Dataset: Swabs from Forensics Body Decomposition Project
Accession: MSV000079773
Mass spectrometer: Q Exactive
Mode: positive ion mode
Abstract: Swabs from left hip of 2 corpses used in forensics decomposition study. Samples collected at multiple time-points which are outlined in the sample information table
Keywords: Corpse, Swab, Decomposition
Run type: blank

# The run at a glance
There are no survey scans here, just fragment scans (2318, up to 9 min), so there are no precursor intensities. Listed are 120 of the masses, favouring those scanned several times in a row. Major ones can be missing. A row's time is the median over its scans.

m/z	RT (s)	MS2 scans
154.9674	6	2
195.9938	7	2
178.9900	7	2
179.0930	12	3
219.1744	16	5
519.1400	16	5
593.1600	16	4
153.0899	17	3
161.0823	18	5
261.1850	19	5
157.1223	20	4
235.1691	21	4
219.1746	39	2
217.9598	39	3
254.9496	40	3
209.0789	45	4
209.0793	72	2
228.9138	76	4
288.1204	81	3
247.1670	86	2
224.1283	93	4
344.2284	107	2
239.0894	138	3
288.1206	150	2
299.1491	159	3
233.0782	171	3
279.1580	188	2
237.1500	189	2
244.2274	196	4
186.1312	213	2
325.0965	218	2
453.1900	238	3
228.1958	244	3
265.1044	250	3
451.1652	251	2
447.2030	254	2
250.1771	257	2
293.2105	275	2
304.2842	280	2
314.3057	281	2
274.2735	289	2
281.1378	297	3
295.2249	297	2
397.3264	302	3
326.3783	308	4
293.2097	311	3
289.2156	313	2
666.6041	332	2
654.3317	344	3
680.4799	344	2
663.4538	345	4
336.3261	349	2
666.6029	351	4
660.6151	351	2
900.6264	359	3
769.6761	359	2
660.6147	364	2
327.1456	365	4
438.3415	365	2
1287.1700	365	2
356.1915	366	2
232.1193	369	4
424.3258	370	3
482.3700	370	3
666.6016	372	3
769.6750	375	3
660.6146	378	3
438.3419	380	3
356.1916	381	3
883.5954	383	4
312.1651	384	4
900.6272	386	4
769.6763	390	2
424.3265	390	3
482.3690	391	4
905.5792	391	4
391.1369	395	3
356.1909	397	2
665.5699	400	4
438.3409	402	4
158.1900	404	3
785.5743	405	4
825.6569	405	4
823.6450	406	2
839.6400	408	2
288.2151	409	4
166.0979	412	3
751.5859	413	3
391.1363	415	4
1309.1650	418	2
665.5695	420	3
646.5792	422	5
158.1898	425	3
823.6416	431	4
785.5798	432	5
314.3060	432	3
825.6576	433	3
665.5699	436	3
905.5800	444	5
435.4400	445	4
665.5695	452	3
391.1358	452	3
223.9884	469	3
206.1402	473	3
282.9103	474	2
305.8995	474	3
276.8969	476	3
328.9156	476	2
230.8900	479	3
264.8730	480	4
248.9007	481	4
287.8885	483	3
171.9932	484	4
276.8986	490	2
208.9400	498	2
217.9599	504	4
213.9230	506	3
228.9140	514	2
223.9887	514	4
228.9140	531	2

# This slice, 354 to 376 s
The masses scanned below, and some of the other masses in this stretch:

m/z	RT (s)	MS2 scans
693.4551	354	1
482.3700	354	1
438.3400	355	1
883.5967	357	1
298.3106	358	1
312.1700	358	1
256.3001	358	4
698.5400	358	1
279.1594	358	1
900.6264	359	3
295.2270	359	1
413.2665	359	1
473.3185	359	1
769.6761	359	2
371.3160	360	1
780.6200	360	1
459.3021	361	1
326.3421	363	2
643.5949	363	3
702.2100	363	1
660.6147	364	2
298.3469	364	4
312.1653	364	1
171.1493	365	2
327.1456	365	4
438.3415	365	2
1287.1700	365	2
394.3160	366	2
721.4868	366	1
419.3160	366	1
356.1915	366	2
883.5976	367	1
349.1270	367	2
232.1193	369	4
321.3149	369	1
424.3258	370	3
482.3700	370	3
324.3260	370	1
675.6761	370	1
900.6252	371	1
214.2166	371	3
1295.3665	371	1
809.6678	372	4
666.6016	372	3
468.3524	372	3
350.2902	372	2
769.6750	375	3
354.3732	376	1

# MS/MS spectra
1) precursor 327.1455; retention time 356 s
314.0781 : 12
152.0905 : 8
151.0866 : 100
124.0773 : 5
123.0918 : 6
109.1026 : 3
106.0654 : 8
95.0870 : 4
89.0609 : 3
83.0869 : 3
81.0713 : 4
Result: Low-mass fragments fit 123.0918 C7H11N2+, 106.0654 C7H8N+.

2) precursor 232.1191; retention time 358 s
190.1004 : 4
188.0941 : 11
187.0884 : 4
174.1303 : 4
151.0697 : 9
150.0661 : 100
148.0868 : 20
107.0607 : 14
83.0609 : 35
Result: C11H14N5O+; most likely C11H13N5O as [M+H]+. No structure assigned. A better scan would help confirm this. Estimated probability 0.78.
Assigned peaks:
- 83.0609 = C4H7N2+
- 107.0607 = C6H7N2+
- 148.0868 = C8H10N3+ loss of C3H4N2O
- 150.0661 = C7H8N3O+ loss of C4H6N2
- 188.0941 = C9H10N5+ loss of C2H4O

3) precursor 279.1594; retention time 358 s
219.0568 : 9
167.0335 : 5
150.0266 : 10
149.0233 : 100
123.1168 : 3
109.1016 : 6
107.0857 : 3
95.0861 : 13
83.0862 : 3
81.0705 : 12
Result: Level 3: C16H22O4 | [M+H]+ | Dibutyl phthalate or isomer | CCCCOC(=O)c1ccccc1C(=O)OCCCC. Class: Benzenoids / Benzene and substituted derivatives.
Assigned peaks:
- 81.0705 = C6H9+
- 95.0861 = C7H11+
- 109.1016 = C8H13+
- 123.1168 = C9H15+
- 149.0233 = C8H5O3+
- 167.0335 = C8H7O4+

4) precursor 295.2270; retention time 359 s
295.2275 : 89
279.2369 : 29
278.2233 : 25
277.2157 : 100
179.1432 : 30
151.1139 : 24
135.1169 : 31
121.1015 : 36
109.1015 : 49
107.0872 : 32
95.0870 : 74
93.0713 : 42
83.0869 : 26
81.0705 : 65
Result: Ion formula C18H31O3+; adduct and structure open. A better scan would help confirm this.

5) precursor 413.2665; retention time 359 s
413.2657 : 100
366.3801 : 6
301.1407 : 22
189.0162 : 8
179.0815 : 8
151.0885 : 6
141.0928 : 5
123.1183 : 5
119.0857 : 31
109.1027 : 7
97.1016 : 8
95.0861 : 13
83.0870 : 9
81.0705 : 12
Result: Best ion formula, uncertain: C24H38NaO4+. Estimated probability 0.83.
Structure candidates for C24H38O4 [M+Na]+, most likely first:
- 2,5-dioctoxyterephthalaldehyde, CCCCCCCCOc1cc(C=O)c(OCCCCCCCC)cc1C=O: 0.14
- something else: 0.86
Assigned peaks:
- 81.0705 = C6H9+
- 95.0861 = C7H11+
- 97.1016 = C7H13+
- 119.0857 = C9H11+
- 189.0162 = C8H6NaO4+
- 301.1407 = C16H22NaO4+
- 413.2657 = C24H38NaO4+ precursor

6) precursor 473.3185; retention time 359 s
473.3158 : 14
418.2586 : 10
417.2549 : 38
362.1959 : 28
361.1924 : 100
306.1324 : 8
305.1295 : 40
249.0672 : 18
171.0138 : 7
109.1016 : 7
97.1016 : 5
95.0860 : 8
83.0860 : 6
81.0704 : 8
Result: C29H46O3P+; most likely C29H45O3P as [M+H]+. No structure assigned. Estimated probability 0.91. Likely class: Benzene and substituted derivatives.
Structure candidates for C29H45O3P [M+H]+, most likely first:
- CC(C)(C)c1ccc(OP(C)(=O)Oc2ccc(C(C)(C)C)cc2C(C)(C)C)c(C(C)(C)C)c1: 0.25
- bis(2,4-ditert-butylphenyl) methyl phosphite, COP(Oc1ccc(C(C)(C)C)cc1C(C)(C)C)Oc1ccc(C(C)(C)C)cc1C(C)(C)C: 0.14
- Cc1cc(C(C)(C)C)c(OP(O)Oc2ccc(C(C)(C)C)cc2C(C)(C)C)c(C(C)(C)C)c1: 0.11
- something else: 0.50
Assigned peaks:
- 81.0704 = C6H9+
- 83.0860 = C6H11+
- 95.0860 = C7H11+
- 97.1016 = C7H13+
- 109.1016 = C8H13+
- 249.0672 = C13H14O3P+
- 305.1295 = C17H22O3P+
- 361.1924 = C21H30O3P+
- 417.2549 = C25H38O3P+ loss of C4H8
- 473.3158 = C29H46O3P+ precursor

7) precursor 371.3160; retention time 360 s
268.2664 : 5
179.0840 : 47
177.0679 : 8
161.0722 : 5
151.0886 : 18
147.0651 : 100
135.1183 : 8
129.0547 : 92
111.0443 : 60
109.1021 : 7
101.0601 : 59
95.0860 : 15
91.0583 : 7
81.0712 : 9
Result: Tentatively Di(2-ethylhexyl) adipate, CCCCC(CC)COC(=O)CCCCC(=O)OCC(CC)CCCC (C22H42O4, [M+H]+). Estimated probability 0.67. Likely class: Fatty Acyls.
Structure candidates for C22H42O4 [M+H]+, most likely first:
- Di(2-ethylhexyl) adipate, CCCCC(CC)COC(=O)CCCCC(=O)OCC(CC)CCCC: 0.67
- bis(2,2,4-trimethylpentyl) hexanedioate, CC(C)CC(C)(C)COC(=O)CCCCC(=O)OCC(C)(C)CC(C)C: 0.05
- Dioctyl adipate, CCCCCCCCOC(=O)CCCCC(=O)OCCCCCCCC: 0.04
- something else: 0.24
Assigned peaks:
- 95.0860 = C7H11+
- 101.0601 = C5H9O2+
- 109.1021 = C8H13+
- 111.0443 = C6H7O2+
- 129.0547 = C6H9O3+
- 147.0651 = C6H11O4+

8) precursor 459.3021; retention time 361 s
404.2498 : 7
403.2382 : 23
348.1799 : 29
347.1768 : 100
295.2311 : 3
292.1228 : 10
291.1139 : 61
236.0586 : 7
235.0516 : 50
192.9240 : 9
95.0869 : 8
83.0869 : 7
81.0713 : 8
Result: C28H44O3P+; most likely C28H43O3P as [M+H]+. No structure assigned. Estimated probability 0.89. Likely class: Benzene and substituted derivatives.
Structure candidates for C28H43O3P [M+H]+, most likely first:
- bis(2,4-ditert-butylphenyl) hydrogen phosphite, CC(C)(C)c1ccc(OP(O)Oc2ccc(C(C)(C)C)cc2C(C)(C)C)c(C(C)(C)C)c1: 0.49
- bis(3,5-ditert-butylphenyl) hydrogen phosphite, CC(C)(C)c1cc(OP(O)Oc2cc(C(C)(C)C)cc(C(C)(C)C)c2)cc(C(C)(C)C)c1: 0.03
- bis(3,4-ditert-butylphenyl) hydrogen phosphite, CC(C)(C)c1ccc(OP(O)Oc2ccc(C(C)(C)C)c(C(C)(C)C)c2)cc1C(C)(C)C: 0.03
- something else: 0.45
Assigned peaks:
- 235.0516 = C12H12O3P+
- 291.1139 = C16H20O3P+
- 292.1228 = C16H21O3P+•
- 347.1768 = C20H28O3P+

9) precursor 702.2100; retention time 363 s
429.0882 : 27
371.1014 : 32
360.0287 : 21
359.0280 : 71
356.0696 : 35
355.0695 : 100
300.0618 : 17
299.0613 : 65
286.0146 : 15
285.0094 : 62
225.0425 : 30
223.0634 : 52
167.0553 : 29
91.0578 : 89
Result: Likely siloxane background ion. Estimated probability 0.95.

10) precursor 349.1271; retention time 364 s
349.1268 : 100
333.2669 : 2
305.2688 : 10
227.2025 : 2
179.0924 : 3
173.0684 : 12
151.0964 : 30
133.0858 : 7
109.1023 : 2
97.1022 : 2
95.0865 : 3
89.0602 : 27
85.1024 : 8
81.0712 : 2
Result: Low-mass fragments fit 109.1023 C8H13+, 97.1022 C7H13+, 95.0865 C7H11+, 89.0602 C4H9O2+.

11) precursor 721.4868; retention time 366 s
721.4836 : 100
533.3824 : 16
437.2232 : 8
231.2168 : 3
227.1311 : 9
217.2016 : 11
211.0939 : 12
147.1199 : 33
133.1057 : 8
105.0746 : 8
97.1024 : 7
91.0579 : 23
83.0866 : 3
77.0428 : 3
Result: Low-mass fragments fit 97.1024 C7H13+, 83.0866 C6H11+.

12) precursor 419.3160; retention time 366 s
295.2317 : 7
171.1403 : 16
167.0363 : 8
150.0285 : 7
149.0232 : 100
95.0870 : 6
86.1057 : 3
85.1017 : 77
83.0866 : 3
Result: [M+H]+ of C26H42O4; a weak lead is Diisononyl phthalate, CC(C)CCCCCCOC(=O)c1ccccc1C(=O)OCCCCCCC(C)C or something close to it. Estimated probability 0.51. Likely class: Benzene and substituted derivatives.
Assigned peaks:
- 85.1017 = C6H13+
- 149.0232 = C8H5O3+

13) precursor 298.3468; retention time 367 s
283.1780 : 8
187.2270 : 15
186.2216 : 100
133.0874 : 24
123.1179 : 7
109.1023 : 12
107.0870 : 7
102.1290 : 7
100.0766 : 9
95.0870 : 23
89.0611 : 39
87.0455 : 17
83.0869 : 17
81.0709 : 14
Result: Low-mass fragments fit 102.1290 C6H16N+, 81.0709 C6H9+.

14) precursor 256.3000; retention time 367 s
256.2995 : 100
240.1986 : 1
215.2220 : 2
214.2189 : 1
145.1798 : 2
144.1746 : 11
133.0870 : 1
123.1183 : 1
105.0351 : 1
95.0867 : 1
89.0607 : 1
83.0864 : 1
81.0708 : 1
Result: Best ion formula, uncertain: C17H38N+. Estimated probability 0.71.
Assigned peaks:
- 83.0864 = C6H11+
- 144.1746 = C9H22N+
- 256.2995 = C17H38N+ precursor

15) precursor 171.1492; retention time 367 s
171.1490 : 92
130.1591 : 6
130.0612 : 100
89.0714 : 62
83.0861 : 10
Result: C9H19N2O+; most likely C9H18N2O as [M+H]+. No structure assigned.

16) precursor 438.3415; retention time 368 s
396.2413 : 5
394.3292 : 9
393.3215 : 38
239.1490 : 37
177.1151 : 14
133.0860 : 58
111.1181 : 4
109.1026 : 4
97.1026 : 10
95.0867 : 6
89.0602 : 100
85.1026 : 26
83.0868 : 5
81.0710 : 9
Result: Best ion formula, uncertain: C22H48NO7+. This spectrum alone may not be enough to confirm it. Estimated probability 0.54.
Assigned peaks:
- 81.0710 = C6H9+
- 83.0868 = C6H11+
- 89.0602 = C4H9O2+
- 95.0867 = C7H11+
- 111.1181 = C8H15+
- 133.0860 = C6H13O3+
- 177.1151 = C11H15NO+•
- 239.1490 = C10H23O6+
- 393.3215 = C21H45O6+ loss of CH3NO

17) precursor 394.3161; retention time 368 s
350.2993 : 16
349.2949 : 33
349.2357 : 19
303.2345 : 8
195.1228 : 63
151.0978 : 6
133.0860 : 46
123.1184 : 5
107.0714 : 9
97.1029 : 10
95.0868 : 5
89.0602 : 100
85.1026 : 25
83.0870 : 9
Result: C20H44NO6+; most likely C20H40O6 as [M+NH4]+. No structure assigned. Estimated probability 0.89. Likely class: Carboxylic acids and derivatives.
Structure candidates for C20H40O6 [M+NH4]+, most likely first:
- CCCCCCCCCCCOCCOCCOCCOCCOC=O (in silico): 0.11
- CCCCCCCCC=COCCOCCOCCOCCOCCO (in silico): 0.03
- something else: 0.86
Assigned peaks:
- 89.0602 = C4H9O2+
- 95.0868 = C7H11+
- 107.0714 = C4H11O3+
- 133.0860 = C6H13O3+
- 151.0978 = C6H15O4+
- 195.1228 = C8H19O5+
- 349.2949 = C19H41O5+ loss of CH3NO

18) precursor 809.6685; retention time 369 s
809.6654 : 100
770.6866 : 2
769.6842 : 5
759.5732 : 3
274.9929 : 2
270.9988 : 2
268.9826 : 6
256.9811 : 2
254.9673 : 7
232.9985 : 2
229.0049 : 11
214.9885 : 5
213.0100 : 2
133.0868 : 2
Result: Low-mass fragments fit 133.0868 C6H13O3+.

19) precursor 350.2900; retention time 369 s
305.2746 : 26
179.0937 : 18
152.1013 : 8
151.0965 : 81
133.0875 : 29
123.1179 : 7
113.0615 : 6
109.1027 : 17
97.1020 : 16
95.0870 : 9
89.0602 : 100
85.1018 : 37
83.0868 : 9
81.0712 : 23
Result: C18H40NO5+; most likely C18H36O5 as [M+NH4]+. No structure assigned. Estimated probability 0.94.
Structure candidates for C18H36O5 [M+NH4]+, most likely first:
- CCCCCCCCCCCOCCOCCOCCOC=O (in silico): 0.15
- something else: 0.85
Assigned peaks:
- 85.1018 = C6H13+
- 97.1020 = C7H13+
- 123.1179 = C9H15+
- 151.0965 = C6H15O4+

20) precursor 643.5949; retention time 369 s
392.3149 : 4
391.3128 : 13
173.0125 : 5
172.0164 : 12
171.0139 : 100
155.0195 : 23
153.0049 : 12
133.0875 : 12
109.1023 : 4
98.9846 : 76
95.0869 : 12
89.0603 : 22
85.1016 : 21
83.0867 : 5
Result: Low-mass fragments fit 89.0603 C4H9O2+, 85.1016 C6H13+, 83.0867 C6H11+.

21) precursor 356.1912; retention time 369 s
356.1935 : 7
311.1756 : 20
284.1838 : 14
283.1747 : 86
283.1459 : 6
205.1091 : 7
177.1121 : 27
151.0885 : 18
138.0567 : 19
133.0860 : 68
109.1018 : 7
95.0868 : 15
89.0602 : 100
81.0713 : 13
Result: Best ion formula, uncertain: C14H30NO9+. This spectrum alone may not be enough to confirm it. Estimated probability 0.70.
Structure candidates for C14H26O9 [M+NH4]+, most likely first:
- CCOC(=O)COCCOCCOCCOCCOCC(=O)O: 0.24
- something else: 0.76
Assigned peaks:
- 89.0602 = C4H9O2+
- 109.1018 = C8H13+
- 133.0860 = C6H13O3+
- 177.1121 = C8H17O4+
- 283.1747 = C12H27O7+ loss of C2H3NO2
- 356.1935 = C14H30NO9+ precursor

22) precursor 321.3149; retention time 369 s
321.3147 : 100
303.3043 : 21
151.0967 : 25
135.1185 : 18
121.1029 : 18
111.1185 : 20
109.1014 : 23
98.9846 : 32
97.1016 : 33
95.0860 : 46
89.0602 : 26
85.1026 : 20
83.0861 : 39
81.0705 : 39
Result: Ion formula C22H41O+; adduct and structure open. Another ion of the same compound would help confirm this.

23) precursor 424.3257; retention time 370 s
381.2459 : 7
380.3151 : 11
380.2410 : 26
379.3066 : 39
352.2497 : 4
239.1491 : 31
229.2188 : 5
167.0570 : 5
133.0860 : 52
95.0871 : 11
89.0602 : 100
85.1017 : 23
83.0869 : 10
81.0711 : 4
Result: Best ion formula, uncertain: C21H46NO7+. Estimated probability 0.58.
Structure candidates for C21H42O7 [M+NH4]+, most likely first:
- CCCCCCCCCCOCCOCCOCCOCCOCCOC=O (in silico): 0.13
- something else: 0.87
Assigned peaks:
- 81.0711 = C6H9+
- 85.1017 = C6H13+
- 89.0602 = C4H9O2+
- 133.0860 = C6H13O3+
- 239.1491 = C10H23O6+
- 379.3066 = C20H43O6+ loss of CH3NO

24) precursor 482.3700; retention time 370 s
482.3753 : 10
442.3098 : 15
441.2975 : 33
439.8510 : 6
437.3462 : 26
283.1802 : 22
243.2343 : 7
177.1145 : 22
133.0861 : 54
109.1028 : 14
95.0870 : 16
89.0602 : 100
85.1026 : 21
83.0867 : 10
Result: Best ion formula, uncertain: C24H52NO8+. A better scan would help confirm this. Estimated probability 0.63.
Assigned peaks:
- 83.0867 = C6H11+
- 89.0602 = C4H9O2+
- 133.0861 = C6H13O3+
- 177.1145 = C11H15NO+•
- 437.3462 = C23H49O7+ loss of CH3NO
- 482.3753 = C24H52NO8+ precursor

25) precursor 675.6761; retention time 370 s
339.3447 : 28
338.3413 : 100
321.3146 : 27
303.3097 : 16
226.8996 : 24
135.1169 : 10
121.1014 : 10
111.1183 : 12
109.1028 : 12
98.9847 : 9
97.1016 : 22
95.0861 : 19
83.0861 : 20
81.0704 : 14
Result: Best ion formula, uncertain: C44H87N2O2+. Estimated probability 0.70.
Assigned peaks:
- 81.0704 = C6H9+
- 83.0861 = C6H11+
- 95.0861 = C7H11+
- 97.1016 = C7H13+
- 121.1014 = C9H13+
- 135.1169 = C10H15+
- 321.3146 = C22H41O+
- 338.3413 = C22H44NO+

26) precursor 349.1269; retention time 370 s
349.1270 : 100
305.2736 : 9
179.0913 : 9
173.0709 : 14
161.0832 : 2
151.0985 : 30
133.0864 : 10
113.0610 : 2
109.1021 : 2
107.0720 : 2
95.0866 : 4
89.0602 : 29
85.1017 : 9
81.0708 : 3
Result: Low-mass fragments fit 113.0610 C6H9O2+, 109.1021 C8H13+, 95.0866 C7H11+, 89.0602 C4H9O2+, 85.1017 C6H13+, 81.0708 C6H9+.

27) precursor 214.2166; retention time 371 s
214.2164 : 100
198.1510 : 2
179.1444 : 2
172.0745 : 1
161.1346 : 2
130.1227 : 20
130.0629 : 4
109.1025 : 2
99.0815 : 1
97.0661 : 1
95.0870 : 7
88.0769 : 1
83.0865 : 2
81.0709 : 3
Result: C13H28NO+; most likely C13H27NO as [M+H]+. No structure assigned. Estimated probability 0.78.
Assigned peaks:
- 81.0709 = C6H9+
- 83.0865 = C6H11+
- 88.0769 = C4H10NO+
- 97.0661 = C6H9O+
- 99.0815 = C6H11O+
- 130.1227 = C7H16NO+ loss of C6H12
- 214.2164 = C13H28NO+ precursor

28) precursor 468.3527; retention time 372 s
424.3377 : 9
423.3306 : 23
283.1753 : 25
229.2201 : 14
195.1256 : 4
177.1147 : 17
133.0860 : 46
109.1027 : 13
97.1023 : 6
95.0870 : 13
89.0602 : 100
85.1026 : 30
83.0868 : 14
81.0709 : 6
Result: Precursor loses CH3NO to 423.3306. Low-mass fragments fit 97.1023 C7H13+, 89.0602 C4H9O2+, 81.0709 C6H9+. Tentative formulas, best first: C23H50NO8+ 0.29.

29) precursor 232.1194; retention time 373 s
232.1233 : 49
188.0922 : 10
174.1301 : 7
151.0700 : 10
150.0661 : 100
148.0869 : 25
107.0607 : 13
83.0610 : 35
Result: C11H14N5O+; most likely C11H13N5O as [M+H]+. No structure assigned. A better scan would help confirm this. Estimated probability 0.78.
Assigned peaks:
- 83.0610 = C4H7N2+
- 107.0607 = C6H7N2+
- 148.0869 = C8H10N3+ loss of C3H4N2O
- 150.0661 = C7H8N3O+ loss of C4H6N2

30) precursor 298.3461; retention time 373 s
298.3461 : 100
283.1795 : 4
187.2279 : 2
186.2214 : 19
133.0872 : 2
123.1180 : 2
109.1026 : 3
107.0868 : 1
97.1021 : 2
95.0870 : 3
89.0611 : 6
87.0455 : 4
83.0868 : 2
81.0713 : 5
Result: Low-mass fragments fit 97.1021 C7H13+, 83.0868 C6H11+.

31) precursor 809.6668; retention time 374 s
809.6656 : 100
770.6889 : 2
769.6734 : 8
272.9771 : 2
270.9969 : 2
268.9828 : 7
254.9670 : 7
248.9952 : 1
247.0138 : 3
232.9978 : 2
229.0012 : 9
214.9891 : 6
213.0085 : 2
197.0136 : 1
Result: Unassigned.

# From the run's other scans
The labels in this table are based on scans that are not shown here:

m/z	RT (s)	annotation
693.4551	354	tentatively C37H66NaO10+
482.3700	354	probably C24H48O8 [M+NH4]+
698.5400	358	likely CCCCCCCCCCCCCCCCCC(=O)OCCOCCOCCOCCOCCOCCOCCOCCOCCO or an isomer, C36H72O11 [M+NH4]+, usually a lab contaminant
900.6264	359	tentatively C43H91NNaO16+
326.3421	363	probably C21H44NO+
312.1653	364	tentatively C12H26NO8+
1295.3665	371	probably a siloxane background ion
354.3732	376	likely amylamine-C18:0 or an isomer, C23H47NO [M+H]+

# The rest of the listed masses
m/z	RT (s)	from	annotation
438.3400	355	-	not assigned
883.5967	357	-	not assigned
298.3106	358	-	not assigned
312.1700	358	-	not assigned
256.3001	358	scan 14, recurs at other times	tentatively C17H38N+ (perhaps background, or a peak's tail)
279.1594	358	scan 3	tentatively Dibutyl phthalate or an isomer, C16H22O4 [M+H]+, usually a lab contaminant
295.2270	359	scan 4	probably C18H31O3+
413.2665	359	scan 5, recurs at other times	tentatively C24H38NaO4+ (perhaps background, or a peak's tail)
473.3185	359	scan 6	probably C29H45O3P [M+H]+
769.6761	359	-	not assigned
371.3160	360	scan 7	tentatively Di(2-ethylhexyl) adipate, C22H42O4 [M+H]+, usually a lab contaminant
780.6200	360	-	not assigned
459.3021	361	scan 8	probably C28H43O3P [M+H]+
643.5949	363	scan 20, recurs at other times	not assigned (perhaps background, or a peak's tail)
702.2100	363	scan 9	probably a siloxane background ion
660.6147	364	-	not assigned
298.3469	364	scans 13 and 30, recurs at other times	not assigned (perhaps background, or a peak's tail)
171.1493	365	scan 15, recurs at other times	probably C9H18N2O [M+H]+ (perhaps background, or a peak's tail)
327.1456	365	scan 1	not assigned
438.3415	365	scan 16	tentatively C22H48NO7+
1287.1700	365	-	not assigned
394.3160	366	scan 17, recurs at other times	probably C20H40O6 [M+NH4]+ (perhaps background, or a peak's tail)
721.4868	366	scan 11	not assigned
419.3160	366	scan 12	tentatively Diisononyl phthalate or an isomer, C26H42O4 [M+H]+, usually a lab contaminant
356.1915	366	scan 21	tentatively C14H30NO9+
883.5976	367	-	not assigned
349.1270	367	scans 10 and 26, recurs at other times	not assigned (perhaps background, or a peak's tail)
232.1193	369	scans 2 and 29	probably C11H13N5O [M+H]+
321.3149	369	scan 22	probably C22H41O+
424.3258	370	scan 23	tentatively C21H46NO7+
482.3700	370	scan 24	tentatively C24H52NO8+
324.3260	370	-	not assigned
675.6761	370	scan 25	tentatively C44H87N2O2+
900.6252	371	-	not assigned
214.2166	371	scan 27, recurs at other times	probably C13H27NO [M+H]+ (perhaps background, or a peak's tail)
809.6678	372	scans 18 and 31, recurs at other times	not assigned (perhaps background, or a peak's tail)
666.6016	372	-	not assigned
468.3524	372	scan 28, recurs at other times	not assigned (perhaps background, or a peak's tail)
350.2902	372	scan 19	probably C18H36O5 [M+NH4]+
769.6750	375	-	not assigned